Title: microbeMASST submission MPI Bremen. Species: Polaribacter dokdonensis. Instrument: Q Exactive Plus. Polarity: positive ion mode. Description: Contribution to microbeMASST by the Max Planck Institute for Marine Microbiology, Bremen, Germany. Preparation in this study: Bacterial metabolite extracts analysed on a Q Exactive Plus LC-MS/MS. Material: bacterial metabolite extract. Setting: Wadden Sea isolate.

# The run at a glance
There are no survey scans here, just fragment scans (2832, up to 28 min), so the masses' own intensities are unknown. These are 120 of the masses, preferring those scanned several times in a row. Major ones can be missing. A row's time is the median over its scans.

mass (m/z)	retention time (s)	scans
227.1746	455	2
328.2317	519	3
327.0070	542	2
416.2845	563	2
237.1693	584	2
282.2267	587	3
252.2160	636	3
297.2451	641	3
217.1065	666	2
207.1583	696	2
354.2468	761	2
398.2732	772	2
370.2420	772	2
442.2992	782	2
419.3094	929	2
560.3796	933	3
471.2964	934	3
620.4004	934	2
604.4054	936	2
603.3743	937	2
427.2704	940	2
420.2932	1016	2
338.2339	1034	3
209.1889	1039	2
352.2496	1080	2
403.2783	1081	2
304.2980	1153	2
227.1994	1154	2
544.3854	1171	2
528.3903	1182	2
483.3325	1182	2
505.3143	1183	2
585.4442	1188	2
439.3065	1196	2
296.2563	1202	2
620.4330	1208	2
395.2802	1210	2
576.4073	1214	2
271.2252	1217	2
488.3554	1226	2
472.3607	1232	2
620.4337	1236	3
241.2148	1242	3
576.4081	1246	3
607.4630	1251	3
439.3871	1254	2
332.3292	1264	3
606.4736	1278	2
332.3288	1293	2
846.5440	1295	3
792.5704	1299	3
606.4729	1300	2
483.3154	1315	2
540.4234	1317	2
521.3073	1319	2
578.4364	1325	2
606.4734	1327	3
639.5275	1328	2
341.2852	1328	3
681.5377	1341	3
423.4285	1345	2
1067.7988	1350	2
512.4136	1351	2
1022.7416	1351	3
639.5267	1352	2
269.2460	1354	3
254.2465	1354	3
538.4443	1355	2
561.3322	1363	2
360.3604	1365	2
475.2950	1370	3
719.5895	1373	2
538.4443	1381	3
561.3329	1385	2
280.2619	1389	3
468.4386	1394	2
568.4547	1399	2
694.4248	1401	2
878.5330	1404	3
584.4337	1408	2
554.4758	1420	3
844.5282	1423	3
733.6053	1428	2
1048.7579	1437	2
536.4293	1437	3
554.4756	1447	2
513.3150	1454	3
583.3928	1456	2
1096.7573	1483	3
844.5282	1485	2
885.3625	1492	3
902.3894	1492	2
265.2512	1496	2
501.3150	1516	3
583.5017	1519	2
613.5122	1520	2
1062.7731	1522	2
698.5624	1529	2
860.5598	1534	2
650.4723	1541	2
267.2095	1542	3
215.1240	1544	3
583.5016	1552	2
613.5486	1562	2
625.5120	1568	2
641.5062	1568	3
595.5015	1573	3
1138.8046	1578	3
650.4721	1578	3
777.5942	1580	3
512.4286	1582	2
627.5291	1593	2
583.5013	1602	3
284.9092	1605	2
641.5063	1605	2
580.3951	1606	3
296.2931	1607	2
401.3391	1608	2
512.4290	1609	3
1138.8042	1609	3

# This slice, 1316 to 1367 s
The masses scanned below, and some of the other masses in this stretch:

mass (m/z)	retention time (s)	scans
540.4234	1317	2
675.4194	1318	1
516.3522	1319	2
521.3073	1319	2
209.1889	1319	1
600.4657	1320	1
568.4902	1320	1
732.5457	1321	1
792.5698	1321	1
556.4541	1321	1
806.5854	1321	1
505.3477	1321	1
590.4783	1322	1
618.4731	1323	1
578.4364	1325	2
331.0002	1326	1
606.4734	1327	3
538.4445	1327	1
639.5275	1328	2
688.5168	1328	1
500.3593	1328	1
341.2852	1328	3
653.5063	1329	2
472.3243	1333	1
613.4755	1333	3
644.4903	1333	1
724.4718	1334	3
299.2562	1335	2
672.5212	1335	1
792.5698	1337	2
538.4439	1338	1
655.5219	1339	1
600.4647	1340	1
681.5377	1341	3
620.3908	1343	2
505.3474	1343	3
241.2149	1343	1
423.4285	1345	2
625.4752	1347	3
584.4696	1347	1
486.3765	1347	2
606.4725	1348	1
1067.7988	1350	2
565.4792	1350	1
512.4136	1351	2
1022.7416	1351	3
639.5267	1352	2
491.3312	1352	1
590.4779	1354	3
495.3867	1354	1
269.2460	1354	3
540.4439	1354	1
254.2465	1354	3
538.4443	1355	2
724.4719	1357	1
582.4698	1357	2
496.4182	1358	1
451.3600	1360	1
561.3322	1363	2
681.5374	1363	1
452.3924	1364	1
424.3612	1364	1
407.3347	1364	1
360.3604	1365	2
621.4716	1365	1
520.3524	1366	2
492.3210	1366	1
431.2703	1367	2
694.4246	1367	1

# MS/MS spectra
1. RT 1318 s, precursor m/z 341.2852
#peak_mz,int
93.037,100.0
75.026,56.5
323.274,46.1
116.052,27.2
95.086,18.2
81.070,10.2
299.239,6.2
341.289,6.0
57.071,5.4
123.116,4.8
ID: Low-mass fragments fit 95.086 C7H11+, 81.070 C6H9+. No formula scored well. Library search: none.

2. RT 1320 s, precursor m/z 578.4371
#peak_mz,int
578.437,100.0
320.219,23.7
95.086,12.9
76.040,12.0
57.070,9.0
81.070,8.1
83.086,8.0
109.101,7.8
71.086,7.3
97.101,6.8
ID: C32H61NNaO6+; most likely C32H61NO6 as [M+Na]+. No structure assigned. This ion alone may not settle the call. Estimated probability 0.73.
Annotated peaks: 57.070 = C4H9+ | 71.086 = C5H11+ | 76.040 = C2H6NO2+ | 81.070 = C6H9+ | 83.086 = C6H11+ | 95.086 = C7H11+ | 97.101 = C7H13+ | 109.101 = C8H13+ | 320.219 = C17H31NNaO3+ | 578.437 = C32H61NNaO6+ (precursor)

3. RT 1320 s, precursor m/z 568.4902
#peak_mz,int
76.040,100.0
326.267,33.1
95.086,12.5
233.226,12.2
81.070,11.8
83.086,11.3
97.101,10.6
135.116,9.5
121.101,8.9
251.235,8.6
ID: Tentatively CC(C)CCCCCCCCCCCC(=O)OC(CCCCCCCCCCCC(C)C)CC(=O)NCC(=O)O or a related isomer (C34H65NO5, [M+H]+). Estimated probability 0.52. Likely class: Carboxylic acids and derivatives.
Annotated peaks: 76.040 = C2H6NO2+ | 81.070 = C6H9+ | 83.086 = C6H11+ | 95.086 = C7H11+ | 97.101 = C7H13+ | 121.101 = C9H13+ | 135.116 = C10H15+ | 233.226 = C17H29+
Possible structures for C34H65NO5 [M+H]+ (probability): CC(C)CCCCCCCCCCCC(=O)OC(CCCCCCCCCCCC(C)C)CC(=O)NCC(=O)O 0.29 | something else 0.71

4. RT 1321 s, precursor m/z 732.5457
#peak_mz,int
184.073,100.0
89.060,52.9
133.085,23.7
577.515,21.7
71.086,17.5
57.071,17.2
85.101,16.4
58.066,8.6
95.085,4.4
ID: Low-mass fragments fit 89.060 C4H9O2+, 85.101 C6H13+, 71.086 C5H11+, 58.066 C3H8N+. Commonly read as 89.060 (polyethylene glycol unit), though other structures fit. No formula scored well. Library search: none.

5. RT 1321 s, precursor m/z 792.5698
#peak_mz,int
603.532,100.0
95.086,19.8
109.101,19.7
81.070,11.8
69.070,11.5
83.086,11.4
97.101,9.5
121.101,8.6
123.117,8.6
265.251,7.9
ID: phosphatidylglycerol (or its isomer BMP); PG 36:2; C42H79O10P; [M+NH4]+.
Annotated peaks: 69.070 = C5H9+ | 81.070 = C6H9+ | 83.086 = C6H11+ | 95.086 = C7H11+ | 97.101 = C7H13+ | 109.101 = C8H13+ | 121.101 = C9H13+ | 123.117 = C9H15+ | 265.251 = C18H33O+ | 603.532 = C39H71O4+

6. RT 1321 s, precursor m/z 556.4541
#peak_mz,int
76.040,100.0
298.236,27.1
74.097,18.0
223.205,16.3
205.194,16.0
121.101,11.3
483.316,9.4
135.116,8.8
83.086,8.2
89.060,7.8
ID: Ion formula probably C32H62NO6+. Estimated probability 0.79.
Annotated peaks: 74.097 = C4H12N+ | 76.040 = C2H6NO2+ | 83.086 = C6H11+ | 121.101 = C9H13+ | 135.116 = C10H15+ | 205.194 = C15H25+ | 223.205 = C15H27O+ | 298.236 = C17H32NO3+

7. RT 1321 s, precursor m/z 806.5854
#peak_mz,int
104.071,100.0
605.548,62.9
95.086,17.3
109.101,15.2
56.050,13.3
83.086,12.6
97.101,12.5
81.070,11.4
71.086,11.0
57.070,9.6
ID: A weak lead: PS 37:0, C43H84NO10P, [M+H]+. Estimated probability 0.54.
Annotated peaks: 56.050 = C3H6N+ | 57.070 = C4H9+ | 71.086 = C5H11+ | 81.070 = C6H9+ | 83.086 = C6H11+ | 95.086 = C7H11+ | 97.101 = C7H13+ | 104.071 = C4H10NO2+ | 109.101 = C8H13+ | 605.548 = C39H73O4+

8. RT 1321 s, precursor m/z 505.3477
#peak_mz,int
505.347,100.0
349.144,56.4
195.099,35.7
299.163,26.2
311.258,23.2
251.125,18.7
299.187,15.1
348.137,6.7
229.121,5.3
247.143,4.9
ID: Ion formula probably C28H50NaO6+. This scan alone may not settle the call.

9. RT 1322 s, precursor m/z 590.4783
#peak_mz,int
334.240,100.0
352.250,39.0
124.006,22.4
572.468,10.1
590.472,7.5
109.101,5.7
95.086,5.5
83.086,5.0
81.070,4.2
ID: C33H68NO5S+; most likely C33H67NO5S as [M+H]+. No structure assigned. Estimated probability 0.98. Likely class: Fatty Acyls.
Annotated peaks: 81.070 = C6H9+ | 83.086 = C6H11+ | 95.086 = C7H11+ | 109.101 = C8H13+ | 124.006 = C2H6NO3S+ | 334.240 = C17H36NO3S+ | 352.250 = C17H38NO4S+ | 572.468 = C33H66NO4S+
Possible structures for C33H67NO5S [M+H]+ (probability): 2-(hexadecanoylamino)-3-hydroxyheptadecane-1-sulfonic acid, CCCCCCCCCCCCCCCC(=O)NC(CS(=O)(=O)O)C(O)CCCCCCCCCCCCCC 0.13 | CC(C)CCCCCCCCCCCCC(=O)NC(CS(=O)(=O)O)C(O)CCCCCCCCCCCC(C)C (in silico) 0.03 | something else 0.84

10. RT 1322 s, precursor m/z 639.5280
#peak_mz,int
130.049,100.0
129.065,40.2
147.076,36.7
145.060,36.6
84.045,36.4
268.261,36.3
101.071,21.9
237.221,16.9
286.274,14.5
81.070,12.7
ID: C37H71N2O6+; most likely C37H70N2O6 as [M+H]+. No structure assigned. Estimated probability 0.84. Likely class: Carboxylic acids and derivatives. This scan alone may not settle the call.
Annotated peaks: 81.070 = C6H9+ | 84.045 = C4H6NO+ | 101.071 = C4H9N2O+ | 129.065 = C5H9N2O2+ | 130.049 = C5H8NO3+ | 145.060 = C5H9N2O3+ | 147.076 = C5H11N2O3+ | 237.221 = C16H29O+ | 286.274 = C17H36NO2+

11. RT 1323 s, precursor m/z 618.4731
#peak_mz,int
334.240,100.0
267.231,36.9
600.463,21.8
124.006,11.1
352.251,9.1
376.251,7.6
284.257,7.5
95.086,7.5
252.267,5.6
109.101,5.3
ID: C34H68NO6S+; most likely C34H67NO6S as [M+H]+. No structure assigned. Estimated probability 0.93. Likely class: Fatty Acyls.
Annotated peaks: 95.086 = C7H11+ | 109.101 = C8H13+ | 124.006 = C2H6NO3S+ | 252.267 = C17H34N+ | 267.231 = C17H31O2+ | 284.257 = C17H34NO2+ | 334.240 = C17H36NO3S+ | 352.251 = C17H38NO4S+ | 376.251 = C19H38NO4S+ | 600.463 = C34H66NO5S+
Possible structures for C34H67NO6S [M+H]+ (probability): CC(C)CCCCCCCCCCCC(=O)CC(=O)NC(CS(=O)(=O)O)C(O)CCCCCCCCCCCC(C)C (in silico) 0.10 | something else 0.90

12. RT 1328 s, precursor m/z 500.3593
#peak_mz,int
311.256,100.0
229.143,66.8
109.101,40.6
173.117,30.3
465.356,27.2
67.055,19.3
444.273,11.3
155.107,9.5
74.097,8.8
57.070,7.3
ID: Low-mass fragments fit 155.107 C9H15O2+, 109.101 C8H13+, 74.097 C4H12N+, 67.055 C5H7+, 57.070 C4H9+. No formula scored well. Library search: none.

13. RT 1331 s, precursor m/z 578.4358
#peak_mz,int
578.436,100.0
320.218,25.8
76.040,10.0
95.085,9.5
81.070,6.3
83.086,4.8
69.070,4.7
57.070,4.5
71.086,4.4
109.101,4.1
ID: C32H61NNaO6+; most likely C32H61NO6 as [M+Na]+. No structure assigned. This ion alone may not settle the call. Estimated probability 0.74.
Annotated peaks: 57.070 = C4H9+ | 69.070 = C5H9+ | 71.086 = C5H11+ | 76.040 = C2H6NO2+ | 81.070 = C6H9+ | 83.086 = C6H11+ | 95.085 = C7H11+ | 109.101 = C8H13+ | 320.218 = C17H31NNaO3+ | 578.436 = C32H61NNaO6+ (precursor)

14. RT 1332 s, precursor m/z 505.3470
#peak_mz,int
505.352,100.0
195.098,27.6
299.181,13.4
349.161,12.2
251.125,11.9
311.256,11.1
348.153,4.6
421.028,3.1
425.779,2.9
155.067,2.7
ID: C28H50NaO6+; most likely C28H50O6 as [M+Na]+. No structure assigned. Estimated probability 0.79. Likely class: Glycerolipids.
Annotated peaks: 155.067 = C6H12NaO3+ | 195.098 = C9H16NaO3+ | 251.125 = C12H20NaO4+ | 311.256 = C17H36NaO3+ | 349.161 = C17H26NaO6+ | 505.352 = C28H50NaO6+ (precursor)

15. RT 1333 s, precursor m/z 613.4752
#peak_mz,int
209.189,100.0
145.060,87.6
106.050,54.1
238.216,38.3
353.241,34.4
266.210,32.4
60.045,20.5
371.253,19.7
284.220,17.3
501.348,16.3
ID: C34H65N2O7+; most likely C34H64N2O7 as [M+H]+. No structure assigned. Estimated probability 0.99. Likely class: Carboxylic acids and derivatives.
Annotated peaks: 60.045 = C2H6NO+ | 106.050 = C3H8NO3+ | 145.060 = C5H9N2O3+ | 209.189 = C14H25O+ | 238.216 = C15H28NO+ | 266.210 = C16H28NO2+ | 371.253 = C19H35N2O5+
Possible structures for C34H64N2O7 [M+H]+ (probability): CCCCCCCCCCCCCCC(=O)OC(CCCCCC)CCCCCCC(=O)NCC(=O)NC(CO)C(=O)O 0.10 | CCCCCCCCCCCC(CC(=O)NCC(=O)NC(CO)C(=O)O)OC(=O)CCCCCCCCCCCC(C)C (in silico) 0.05 | something else 0.85

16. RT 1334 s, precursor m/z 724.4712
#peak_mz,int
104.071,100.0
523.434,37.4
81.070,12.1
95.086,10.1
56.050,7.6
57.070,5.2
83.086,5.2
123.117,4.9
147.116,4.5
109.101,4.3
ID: Low-mass fragments fit 104.071 C4H10NO2+, 95.086 C7H11+, 83.086 C6H11+, 81.070 C6H9+, 57.070 C4H9+, 56.050 C3H6N+. Candidate ion formulas, none certain: C36H71NO11P+ 0.39. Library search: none.

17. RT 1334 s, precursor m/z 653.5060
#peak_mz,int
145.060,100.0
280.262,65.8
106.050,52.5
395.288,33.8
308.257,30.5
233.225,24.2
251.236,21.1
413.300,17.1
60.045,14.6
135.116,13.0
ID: Tentatively CCCCCC=CCCCCCCCC(=O)OC(CCCCCCCC)CCCCCCCC(=O)NCC(=O)NC(CO)C(=O)O or a related isomer (C37H68N2O7, [M+H]+). Estimated probability 0.53. Likely class: Carboxylic acids and derivatives.
Annotated peaks: 60.045 = C2H6NO+ | 106.050 = C3H8NO3+ | 135.116 = C10H15+ | 145.060 = C5H9N2O3+ | 280.262 = C18H34NO+ | 413.300 = C22H41N2O5+

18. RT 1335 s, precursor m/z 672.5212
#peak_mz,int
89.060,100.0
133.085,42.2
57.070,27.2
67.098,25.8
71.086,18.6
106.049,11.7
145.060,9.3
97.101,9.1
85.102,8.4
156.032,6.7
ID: Tentatively CCCCCCCCCCCCCCOCCOCCOCCOCCOCCOCCOCCOCCOCCOCCO or a related isomer (C34H70O11, [M+NH4]+). Estimated probability 0.50.
Annotated peaks: 57.070 = C4H9+ | 71.086 = C5H11+ | 85.102 = C6H13+ | 89.060 = C4H9O2+ | 97.101 = C7H13+ | 133.085 = C6H13O3+
Possible structures for C34H70O11 [M+NH4]+ (probability): CCCCCCCCCCCCCCOCCOCCOCCOCCOCCOCCOCCOCCOCCOCCO 0.16 | something else 0.84

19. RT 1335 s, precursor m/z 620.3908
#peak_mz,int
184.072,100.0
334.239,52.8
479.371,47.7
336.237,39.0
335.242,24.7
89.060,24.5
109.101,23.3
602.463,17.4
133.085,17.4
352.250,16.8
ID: Ion formula probably C31H59NO9P+. Estimated probability 0.69.
Annotated peaks: 109.101 = C8H13+ | 184.072 = C5H15NO4P+ | 336.237 = C16H34NO6+

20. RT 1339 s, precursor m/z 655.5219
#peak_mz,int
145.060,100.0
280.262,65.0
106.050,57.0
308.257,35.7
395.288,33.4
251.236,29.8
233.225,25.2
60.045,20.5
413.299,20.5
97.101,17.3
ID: C37H71N2O7+; most likely C37H70N2O7 as [M+H]+. No structure assigned. Estimated probability 1.00.
Annotated peaks: 60.045 = C2H6NO+ | 97.101 = C7H13+ | 106.050 = C3H8NO3+ | 145.060 = C5H9N2O3+ | 251.236 = C17H31O+ | 413.299 = C22H41N2O5+

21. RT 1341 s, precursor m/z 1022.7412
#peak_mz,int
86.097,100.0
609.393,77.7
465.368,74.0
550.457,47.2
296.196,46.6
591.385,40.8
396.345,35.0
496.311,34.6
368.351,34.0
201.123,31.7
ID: Low-mass fragments fit 86.097 C5H12N+. Commonly read as 86.097 (leucine or isoleucine immonium), though other structures fit. No formula scored well. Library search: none.

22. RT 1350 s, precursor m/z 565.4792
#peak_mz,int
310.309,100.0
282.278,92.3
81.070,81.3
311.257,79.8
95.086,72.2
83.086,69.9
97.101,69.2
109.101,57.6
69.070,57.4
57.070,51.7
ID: Composition C35H65O5+; not identified further. Estimated probability 0.92. Likely class: Glycerolipids.
Annotated peaks: 57.070 = C4H9+ | 69.070 = C5H9+ | 81.070 = C6H9+ | 83.086 = C6H11+ | 95.086 = C7H11+ | 97.101 = C7H13+ | 109.101 = C8H13+ | 311.257 = C19H35O3+

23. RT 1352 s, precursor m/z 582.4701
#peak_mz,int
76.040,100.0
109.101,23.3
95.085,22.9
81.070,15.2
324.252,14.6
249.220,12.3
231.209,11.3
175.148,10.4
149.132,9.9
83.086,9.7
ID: Ion formula probably C34H64NO6+. Estimated probability 0.76. Likely class: Carboxylic acids and derivatives.
Annotated peaks: 76.040 = C2H6NO2+ | 81.070 = C6H9+ | 83.086 = C6H11+ | 95.085 = C7H11+ | 109.101 = C8H13+ | 149.132 = C11H17+ | 175.148 = C13H19+ | 249.220 = C17H29O+

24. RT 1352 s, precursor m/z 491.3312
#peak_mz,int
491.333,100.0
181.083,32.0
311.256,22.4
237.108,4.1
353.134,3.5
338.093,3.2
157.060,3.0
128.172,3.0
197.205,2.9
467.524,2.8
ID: Ion formula probably C27H48NaO6+.
Annotated peaks: 181.083 = C8H14NaO3+ | 311.256 = C17H36NaO3+ | 491.333 = C27H48NaO6+ (precursor)

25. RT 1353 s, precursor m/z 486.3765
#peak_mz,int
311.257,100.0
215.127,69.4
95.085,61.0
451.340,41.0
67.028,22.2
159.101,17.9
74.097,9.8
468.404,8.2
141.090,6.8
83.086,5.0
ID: C27H52NO6+; most likely C27H48O6 as [M+NH4]+. No structure assigned. Estimated probability 0.94. Likely class: Glycerolipids.
Annotated peaks: 83.086 = C6H11+ | 95.085 = C7H11+ | 141.090 = C8H13O2+ | 159.101 = C8H15O3+ | 311.257 = C19H35O3+ | 451.340 = C27H47O5+

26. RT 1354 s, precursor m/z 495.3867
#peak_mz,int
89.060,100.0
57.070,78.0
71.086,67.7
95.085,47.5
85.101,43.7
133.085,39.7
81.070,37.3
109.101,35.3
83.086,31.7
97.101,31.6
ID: C26H55O8+; most likely C26H54O8 as [M+H]+. No structure assigned. Estimated probability 0.92. Likely class: Organooxygen compounds. This scan alone may not settle the call.
Annotated peaks: 57.070 = C4H9+ | 71.086 = C5H11+ | 81.070 = C6H9+ | 83.086 = C6H11+ | 85.101 = C6H13+ | 89.060 = C4H9O2+ | 95.085 = C7H11+ | 97.101 = C7H13+ | 109.101 = C8H13+ | 133.085 = C6H13O3+
Possible structures for C26H54O8 [M+H]+ (probability): Dodecylheptaglycol, CCCCCCCCCCCCOCCOCCOCCOCCOCCOCCOCCO 0.45 | something else 0.55

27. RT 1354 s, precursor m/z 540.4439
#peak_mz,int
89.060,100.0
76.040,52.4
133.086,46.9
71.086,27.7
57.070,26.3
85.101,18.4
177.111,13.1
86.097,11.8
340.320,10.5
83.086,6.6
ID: Ion formula probably C28H62NO8+. Estimated probability 0.77.
Annotated peaks: 57.070 = C4H9+ | 71.086 = C5H11+ | 83.086 = C6H11+ | 85.101 = C6H13+

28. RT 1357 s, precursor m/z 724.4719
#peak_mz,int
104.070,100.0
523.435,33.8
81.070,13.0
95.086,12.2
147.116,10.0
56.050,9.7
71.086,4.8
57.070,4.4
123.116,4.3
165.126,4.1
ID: Low-mass fragments fit 147.116 C11H15+, 104.070 C4H10NO2+, 95.086 C7H11+, 81.070 C6H9+, 56.050 C3H6N+. Candidate ion formulas, none certain: C41H67NNaO8+ 0.13. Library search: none.

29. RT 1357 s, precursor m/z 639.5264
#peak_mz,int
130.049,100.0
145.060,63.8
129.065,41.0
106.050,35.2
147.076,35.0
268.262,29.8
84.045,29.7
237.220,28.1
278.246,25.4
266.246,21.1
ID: Ion formula probably C37H71N2O6+. This scan alone may not settle the call. Estimated probability 0.73.
Annotated peaks: 84.045 = C4H6NO+ | 106.050 = C3H8NO3+ | 129.065 = C5H9N2O2+ | 130.049 = C5H8NO3+ | 145.060 = C5H9N2O3+ | 147.076 = C5H11N2O3+ | 237.220 = C16H29O+

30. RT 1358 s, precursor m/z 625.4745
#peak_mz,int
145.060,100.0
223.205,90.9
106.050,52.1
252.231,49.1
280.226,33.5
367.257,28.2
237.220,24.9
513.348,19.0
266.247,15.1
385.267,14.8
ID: C35H65N2O7+; most likely C35H64N2O7 as [M+H]+. No structure assigned. Estimated probability 0.99. Likely class: Carboxylic acids and derivatives.
Annotated peaks: 106.050 = C3H8NO3+ | 145.060 = C5H9N2O3+ | 223.205 = C15H27O+ | 237.220 = C16H29O+ | 252.231 = C16H30NO+ | 266.247 = C17H32NO+ | 280.226 = C17H30NO2+ | 367.257 = C20H35N2O4+
Possible structures for C35H64N2O7 [M+H]+ (probability): CC(C)CCCCCCCC=CCCC(=O)OC(CCCCCCCCCC(C)C)CC(=O)NCC(=O)NC(CO)C(=O)O (in silico) 0.06 | CCCCCC=CCCCCCCCC(=O)OC(CCCCCCC)CCCCCCC(=O)NCC(=O)NC(CO)C(=O)O 0.05 | something else 0.89

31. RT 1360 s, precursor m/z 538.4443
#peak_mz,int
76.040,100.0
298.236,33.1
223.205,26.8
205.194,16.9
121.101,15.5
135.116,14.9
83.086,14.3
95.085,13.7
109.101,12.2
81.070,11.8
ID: Composition C32H60NO5+; not identified further. Estimated probability 1.00. Likely class: Carboxylic acids and derivatives.
Annotated peaks: 76.040 = C2H6NO2+ | 81.070 = C6H9+ | 83.086 = C6H11+ | 95.085 = C7H11+ | 109.101 = C8H13+ | 121.101 = C9H13+ | 135.116 = C10H15+ | 205.194 = C15H25+ | 223.205 = C15H27O+ | 298.236 = C17H32NO3+

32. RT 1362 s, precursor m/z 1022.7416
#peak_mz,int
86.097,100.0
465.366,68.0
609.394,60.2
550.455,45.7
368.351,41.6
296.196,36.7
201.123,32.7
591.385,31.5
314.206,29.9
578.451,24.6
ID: Low-mass fragments fit 86.097 C5H12N+. Commonly read as 86.097 (leucine or isoleucine immonium), though other structures fit. No formula scored well. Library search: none.

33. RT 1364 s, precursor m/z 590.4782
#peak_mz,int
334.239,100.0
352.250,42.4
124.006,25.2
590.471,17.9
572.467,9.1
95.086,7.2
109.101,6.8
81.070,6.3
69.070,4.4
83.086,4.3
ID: C33H68NO5S+; most likely C33H67NO5S as [M+H]+. No structure assigned. Estimated probability 0.98. Likely class: Fatty Acyls.
Annotated peaks: 69.070 = C5H9+ | 81.070 = C6H9+ | 83.086 = C6H11+ | 95.086 = C7H11+ | 109.101 = C8H13+ | 124.006 = C2H6NO3S+ | 334.239 = C17H36NO3S+ | 352.250 = C17H38NO4S+
Possible structures for C33H67NO5S [M+H]+ (probability): 2-(hexadecanoylamino)-3-hydroxyheptadecane-1-sulfonic acid, CCCCCCCCCCCCCCCC(=O)NC(CS(=O)(=O)O)C(O)CCCCCCCCCCCCCC 0.13 | CC(C)CCCCCCCCCCCCC(=O)NC(CS(=O)(=O)O)C(O)CCCCCCCCCCCC(C)C (in silico) 0.03 | something else 0.84

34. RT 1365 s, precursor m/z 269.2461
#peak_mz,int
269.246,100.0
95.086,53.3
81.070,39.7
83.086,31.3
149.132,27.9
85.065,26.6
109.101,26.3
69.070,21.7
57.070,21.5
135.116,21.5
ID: Composition C17H33O2+; not identified further. Estimated probability 1.00.
Annotated peaks: 57.070 = C4H9+ | 69.070 = C5H9+ | 81.070 = C6H9+ | 83.086 = C6H11+ | 85.065 = C5H9O+ | 95.086 = C7H11+ | 109.101 = C8H13+ | 135.116 = C10H15+ | 269.246 = C17H33O2+ (precursor)

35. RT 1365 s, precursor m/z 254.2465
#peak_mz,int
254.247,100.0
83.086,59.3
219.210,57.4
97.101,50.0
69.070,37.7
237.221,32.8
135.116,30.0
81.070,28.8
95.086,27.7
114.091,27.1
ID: C16H32NO+; most likely C16H31NO as [M+H]+. No structure assigned. Estimated probability 0.75. Likely class: Fatty Acyls.
Annotated peaks: 69.070 = C5H9+ | 81.070 = C6H9+ | 83.086 = C6H11+ | 95.086 = C7H11+ | 97.101 = C7H13+ | 114.091 = C6H12NO+ | 135.116 = C10H15+ | 219.210 = C16H27+ | 237.221 = C16H29O+ | 254.247 = C16H32NO+ (precursor)

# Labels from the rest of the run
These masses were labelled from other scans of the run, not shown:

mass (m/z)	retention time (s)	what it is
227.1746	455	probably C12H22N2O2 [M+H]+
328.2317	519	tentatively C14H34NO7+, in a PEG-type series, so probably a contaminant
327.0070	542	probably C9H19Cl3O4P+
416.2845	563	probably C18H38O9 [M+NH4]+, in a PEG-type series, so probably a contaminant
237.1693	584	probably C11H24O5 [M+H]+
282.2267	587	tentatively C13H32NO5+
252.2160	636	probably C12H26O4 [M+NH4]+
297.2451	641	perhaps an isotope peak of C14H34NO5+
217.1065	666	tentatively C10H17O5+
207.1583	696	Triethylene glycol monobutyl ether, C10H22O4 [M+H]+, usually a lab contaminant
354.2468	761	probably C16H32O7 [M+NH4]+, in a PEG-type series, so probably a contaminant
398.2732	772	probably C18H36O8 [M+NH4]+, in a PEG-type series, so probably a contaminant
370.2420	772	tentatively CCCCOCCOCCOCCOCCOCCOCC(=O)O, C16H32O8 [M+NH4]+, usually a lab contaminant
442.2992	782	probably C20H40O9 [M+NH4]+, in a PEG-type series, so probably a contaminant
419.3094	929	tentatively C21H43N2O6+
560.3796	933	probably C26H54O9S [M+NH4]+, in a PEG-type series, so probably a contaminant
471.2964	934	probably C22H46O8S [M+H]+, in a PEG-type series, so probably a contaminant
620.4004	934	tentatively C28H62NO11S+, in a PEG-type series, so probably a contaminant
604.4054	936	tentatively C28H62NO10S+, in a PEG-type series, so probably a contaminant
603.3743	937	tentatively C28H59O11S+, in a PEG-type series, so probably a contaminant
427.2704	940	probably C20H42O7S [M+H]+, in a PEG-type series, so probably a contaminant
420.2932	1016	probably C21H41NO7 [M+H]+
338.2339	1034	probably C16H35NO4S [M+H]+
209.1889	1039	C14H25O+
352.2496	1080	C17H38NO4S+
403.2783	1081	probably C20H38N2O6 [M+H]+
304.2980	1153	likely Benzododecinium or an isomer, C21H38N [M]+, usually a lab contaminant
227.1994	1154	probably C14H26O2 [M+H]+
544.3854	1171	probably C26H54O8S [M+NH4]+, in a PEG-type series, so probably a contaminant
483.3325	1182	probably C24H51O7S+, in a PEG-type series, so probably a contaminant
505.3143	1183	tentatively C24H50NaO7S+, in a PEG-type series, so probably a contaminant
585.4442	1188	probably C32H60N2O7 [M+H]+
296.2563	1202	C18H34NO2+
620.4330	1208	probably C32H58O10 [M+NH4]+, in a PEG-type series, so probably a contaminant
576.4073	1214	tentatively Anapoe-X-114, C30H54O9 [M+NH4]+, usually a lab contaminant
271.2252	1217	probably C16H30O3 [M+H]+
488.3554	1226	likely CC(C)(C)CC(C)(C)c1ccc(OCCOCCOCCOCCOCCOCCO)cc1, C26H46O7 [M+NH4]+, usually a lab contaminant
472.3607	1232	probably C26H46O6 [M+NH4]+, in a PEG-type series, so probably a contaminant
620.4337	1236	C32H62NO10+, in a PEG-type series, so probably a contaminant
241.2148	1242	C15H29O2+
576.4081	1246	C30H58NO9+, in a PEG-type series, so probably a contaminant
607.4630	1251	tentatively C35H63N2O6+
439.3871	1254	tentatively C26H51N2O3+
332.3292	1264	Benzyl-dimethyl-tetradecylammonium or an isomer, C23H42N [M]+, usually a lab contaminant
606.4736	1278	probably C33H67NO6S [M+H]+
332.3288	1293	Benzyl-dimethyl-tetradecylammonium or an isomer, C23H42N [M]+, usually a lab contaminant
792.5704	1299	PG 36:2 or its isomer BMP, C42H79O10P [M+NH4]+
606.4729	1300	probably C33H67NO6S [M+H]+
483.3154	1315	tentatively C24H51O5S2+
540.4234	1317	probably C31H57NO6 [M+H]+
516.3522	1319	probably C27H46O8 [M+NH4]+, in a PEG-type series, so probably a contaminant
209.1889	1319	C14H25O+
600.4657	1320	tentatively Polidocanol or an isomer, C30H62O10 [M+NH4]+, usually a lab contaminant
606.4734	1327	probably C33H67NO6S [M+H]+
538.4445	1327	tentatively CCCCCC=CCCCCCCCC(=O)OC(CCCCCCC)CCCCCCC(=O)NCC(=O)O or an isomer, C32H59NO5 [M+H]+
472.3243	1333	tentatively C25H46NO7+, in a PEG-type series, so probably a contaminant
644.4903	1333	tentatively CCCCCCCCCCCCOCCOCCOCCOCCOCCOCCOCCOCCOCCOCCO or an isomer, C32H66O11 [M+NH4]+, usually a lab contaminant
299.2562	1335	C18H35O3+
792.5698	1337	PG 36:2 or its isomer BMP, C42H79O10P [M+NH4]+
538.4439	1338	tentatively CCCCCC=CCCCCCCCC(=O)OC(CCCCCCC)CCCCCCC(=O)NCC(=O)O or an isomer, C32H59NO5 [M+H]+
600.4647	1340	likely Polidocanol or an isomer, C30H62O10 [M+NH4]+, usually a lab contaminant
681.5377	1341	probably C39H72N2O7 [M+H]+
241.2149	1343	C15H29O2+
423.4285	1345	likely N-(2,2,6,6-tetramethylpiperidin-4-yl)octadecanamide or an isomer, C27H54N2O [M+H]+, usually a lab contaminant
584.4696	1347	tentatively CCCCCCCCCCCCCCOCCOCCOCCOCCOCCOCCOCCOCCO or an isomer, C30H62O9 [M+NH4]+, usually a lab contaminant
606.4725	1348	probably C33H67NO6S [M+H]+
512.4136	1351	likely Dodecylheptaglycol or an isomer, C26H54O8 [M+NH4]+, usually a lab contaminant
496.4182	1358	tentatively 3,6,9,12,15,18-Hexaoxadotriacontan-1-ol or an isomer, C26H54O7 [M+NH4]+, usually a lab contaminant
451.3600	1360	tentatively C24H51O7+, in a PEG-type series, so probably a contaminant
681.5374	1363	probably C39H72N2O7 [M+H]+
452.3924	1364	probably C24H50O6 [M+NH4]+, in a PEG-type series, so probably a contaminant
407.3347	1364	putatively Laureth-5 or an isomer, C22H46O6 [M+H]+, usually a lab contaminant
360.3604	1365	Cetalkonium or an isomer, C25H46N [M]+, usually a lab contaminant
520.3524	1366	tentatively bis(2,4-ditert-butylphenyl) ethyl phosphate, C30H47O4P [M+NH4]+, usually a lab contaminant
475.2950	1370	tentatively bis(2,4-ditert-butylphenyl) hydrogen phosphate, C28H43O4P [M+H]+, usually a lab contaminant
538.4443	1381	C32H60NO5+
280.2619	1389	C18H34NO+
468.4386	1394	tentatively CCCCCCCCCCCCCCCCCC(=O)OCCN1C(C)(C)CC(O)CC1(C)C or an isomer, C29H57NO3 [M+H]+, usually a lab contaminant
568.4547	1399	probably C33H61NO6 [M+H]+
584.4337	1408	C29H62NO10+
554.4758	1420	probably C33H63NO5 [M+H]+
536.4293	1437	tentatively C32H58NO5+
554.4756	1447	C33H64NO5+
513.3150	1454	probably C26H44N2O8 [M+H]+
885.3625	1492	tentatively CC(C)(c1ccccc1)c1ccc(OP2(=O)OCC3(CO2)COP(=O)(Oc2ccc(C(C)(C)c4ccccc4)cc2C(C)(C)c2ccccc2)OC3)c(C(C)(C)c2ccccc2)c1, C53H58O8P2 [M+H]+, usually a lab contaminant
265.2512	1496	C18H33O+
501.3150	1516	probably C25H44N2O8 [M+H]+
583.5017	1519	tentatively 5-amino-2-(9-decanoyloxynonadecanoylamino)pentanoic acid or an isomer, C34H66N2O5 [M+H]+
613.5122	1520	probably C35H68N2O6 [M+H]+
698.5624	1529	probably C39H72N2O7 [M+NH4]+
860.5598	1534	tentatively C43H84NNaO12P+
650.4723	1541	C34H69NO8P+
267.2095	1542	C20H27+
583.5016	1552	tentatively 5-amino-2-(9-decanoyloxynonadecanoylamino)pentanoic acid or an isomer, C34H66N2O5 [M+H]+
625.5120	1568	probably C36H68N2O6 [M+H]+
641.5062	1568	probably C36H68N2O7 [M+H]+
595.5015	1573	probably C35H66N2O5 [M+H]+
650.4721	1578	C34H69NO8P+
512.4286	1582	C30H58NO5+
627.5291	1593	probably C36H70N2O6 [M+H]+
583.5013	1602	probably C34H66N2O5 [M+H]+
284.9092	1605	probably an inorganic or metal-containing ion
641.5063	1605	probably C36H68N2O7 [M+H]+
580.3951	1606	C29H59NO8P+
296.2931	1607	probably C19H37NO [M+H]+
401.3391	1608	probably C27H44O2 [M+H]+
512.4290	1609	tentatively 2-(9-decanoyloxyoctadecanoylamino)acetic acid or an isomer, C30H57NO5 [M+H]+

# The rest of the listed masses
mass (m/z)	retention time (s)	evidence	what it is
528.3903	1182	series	probably a PEG-type polymer or detergent, in a series 44.026 Da apart in neutral mass
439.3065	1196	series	probably a PEG-type polymer or detergent, in a series 44.026 Da apart in neutral mass
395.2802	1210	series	probably a PEG-type polymer or detergent, in a series 44.026 Da apart in neutral mass
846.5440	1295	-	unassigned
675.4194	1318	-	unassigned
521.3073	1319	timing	probably [M+Na]+ of the molecule that gives 516.3522 (C27H46O8), in a PEG-type series, so probably a contaminant
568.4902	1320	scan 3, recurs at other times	tentatively CC(C)CCCCCCCCCCCC(=O)OC(CCCCCCCCCCCC(C)C)CC(=O)NCC(=O)O or an isomer, C34H65NO5 [M+H]+ (perhaps background, or a peak's tail)
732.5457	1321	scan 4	unassigned
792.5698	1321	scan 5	PG 36:2 or its isomer BMP, C42H79O10P [M+NH4]+
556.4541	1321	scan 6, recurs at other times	tentatively C32H62NO6+ (perhaps background, or a peak's tail)
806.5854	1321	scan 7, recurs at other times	tentatively PS 37:0, C43H84NO10P [M+H]+ (perhaps background, or a peak's tail)
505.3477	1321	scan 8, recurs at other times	tentatively C28H50NaO6+ (perhaps background, or a peak's tail)
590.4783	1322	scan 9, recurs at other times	probably C33H67NO5S [M+H]+ (perhaps background, or a peak's tail)
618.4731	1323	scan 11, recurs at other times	probably C34H67NO6S [M+H]+ (perhaps background, or a peak's tail)
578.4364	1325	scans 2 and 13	probably C32H61NO6 [M+Na]+
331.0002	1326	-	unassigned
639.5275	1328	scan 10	probably C37H70N2O6 [M+H]+
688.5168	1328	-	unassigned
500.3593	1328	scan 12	unassigned
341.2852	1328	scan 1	unassigned
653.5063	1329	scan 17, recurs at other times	tentatively CCCCCC=CCCCCCCCC(=O)OC(CCCCCCCC)CCCCCCCC(=O)NCC(=O)NC(CO)C(=O)O or an isomer, C37H68N2O7 [M+H]+ (perhaps background, or a peak's tail)
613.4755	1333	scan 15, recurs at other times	probably C34H64N2O7 [M+H]+ (perhaps background, or a peak's tail)
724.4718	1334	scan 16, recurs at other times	unassigned (perhaps background, or a peak's tail)
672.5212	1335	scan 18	tentatively CCCCCCCCCCCCCCOCCOCCOCCOCCOCCOCCOCCOCCOCCOCCO or an isomer, C34H70O11 [M+NH4]+, usually a lab contaminant
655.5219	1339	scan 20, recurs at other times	probably C37H70N2O7 [M+H]+ (perhaps background, or a peak's tail)
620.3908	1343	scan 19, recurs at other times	tentatively C31H59NO9P+ (perhaps background, or a peak's tail)
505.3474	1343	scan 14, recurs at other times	probably C28H50O6 [M+Na]+ (perhaps background, or a peak's tail)
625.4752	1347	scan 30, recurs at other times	probably C35H64N2O7 [M+H]+ (perhaps background, or a peak's tail)
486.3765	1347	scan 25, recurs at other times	probably C27H48O6 [M+NH4]+ (perhaps background, or a peak's tail)
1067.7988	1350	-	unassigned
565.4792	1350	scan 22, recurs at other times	C35H65O5+ (perhaps background, or a peak's tail)
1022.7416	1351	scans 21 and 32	unassigned
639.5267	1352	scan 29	tentatively C37H71N2O6+
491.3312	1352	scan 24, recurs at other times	tentatively C27H48NaO6+ (perhaps background, or a peak's tail)
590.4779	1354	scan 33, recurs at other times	probably C33H67NO5S [M+H]+ (perhaps background, or a peak's tail)
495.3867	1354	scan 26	probably C26H54O8 [M+H]+, in a PEG-type series, so probably a contaminant
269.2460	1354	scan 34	C17H33O2+
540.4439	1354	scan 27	tentatively C28H62NO8+, in a PEG-type series, so probably a contaminant
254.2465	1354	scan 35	probably C16H31NO [M+H]+
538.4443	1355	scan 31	C32H60NO5+
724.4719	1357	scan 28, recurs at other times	unassigned (perhaps background, or a peak's tail)
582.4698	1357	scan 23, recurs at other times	tentatively C34H64NO6+ (perhaps background, or a peak's tail)
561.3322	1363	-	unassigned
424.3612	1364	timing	probably [M+NH4]+ of the molecule that gives 407.3347 (putatively Laureth-5 or an isomer), usually a lab contaminant
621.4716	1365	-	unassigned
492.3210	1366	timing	probably [M+NH4]+ of the molecule that gives 475.2950 (C28H43O4P), usually a lab contaminant
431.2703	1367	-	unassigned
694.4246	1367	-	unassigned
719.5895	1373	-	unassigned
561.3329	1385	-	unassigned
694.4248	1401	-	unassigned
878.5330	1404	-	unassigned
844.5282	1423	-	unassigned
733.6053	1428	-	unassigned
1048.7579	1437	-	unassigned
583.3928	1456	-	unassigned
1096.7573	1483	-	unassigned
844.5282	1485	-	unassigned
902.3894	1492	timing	probably [M+NH4]+ of the molecule that gives 885.3625 (C53H58O8P2), usually a lab contaminant
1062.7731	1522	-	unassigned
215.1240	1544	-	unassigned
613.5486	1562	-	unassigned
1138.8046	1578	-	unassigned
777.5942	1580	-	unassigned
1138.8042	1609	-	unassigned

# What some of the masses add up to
- At 1319 s, 2 masses probably come from one molecule, C27H46O8, in a PEG-type series, so probably a contaminant: 516.3522 [M+NH4]+ and 521.3073 [M+Na]+.
- At 1364 s, 2 masses probably come from one molecule, putatively Laureth-5 or an isomer (C22H46O6), usually a lab contaminant: 407.3347 [M+H]+ and 424.3612 [M+NH4]+.
- At 1370 s, 2 masses probably come from one molecule, tentatively bis(2,4-ditert-butylphenyl) hydrogen phosphate (C28H43O4P), usually a lab contaminant: 475.2950 [M+H]+ and 492.3210 [M+NH4]+.
- At 1492 s, 2 masses probably come from one molecule, tentatively CC(C)(c1ccccc1)c1ccc(OP2(=O)OCC3(CO2)COP(=O)(Oc2ccc(C(C)(C)c4ccccc4)cc2C(C)(C)c2ccccc2)OC3)c(C(C)(C)c2ccccc2)c1 (C53H58O8P2), usually a lab contaminant: 885.3625 [M+H]+ and 902.3894 [M+NH4]+.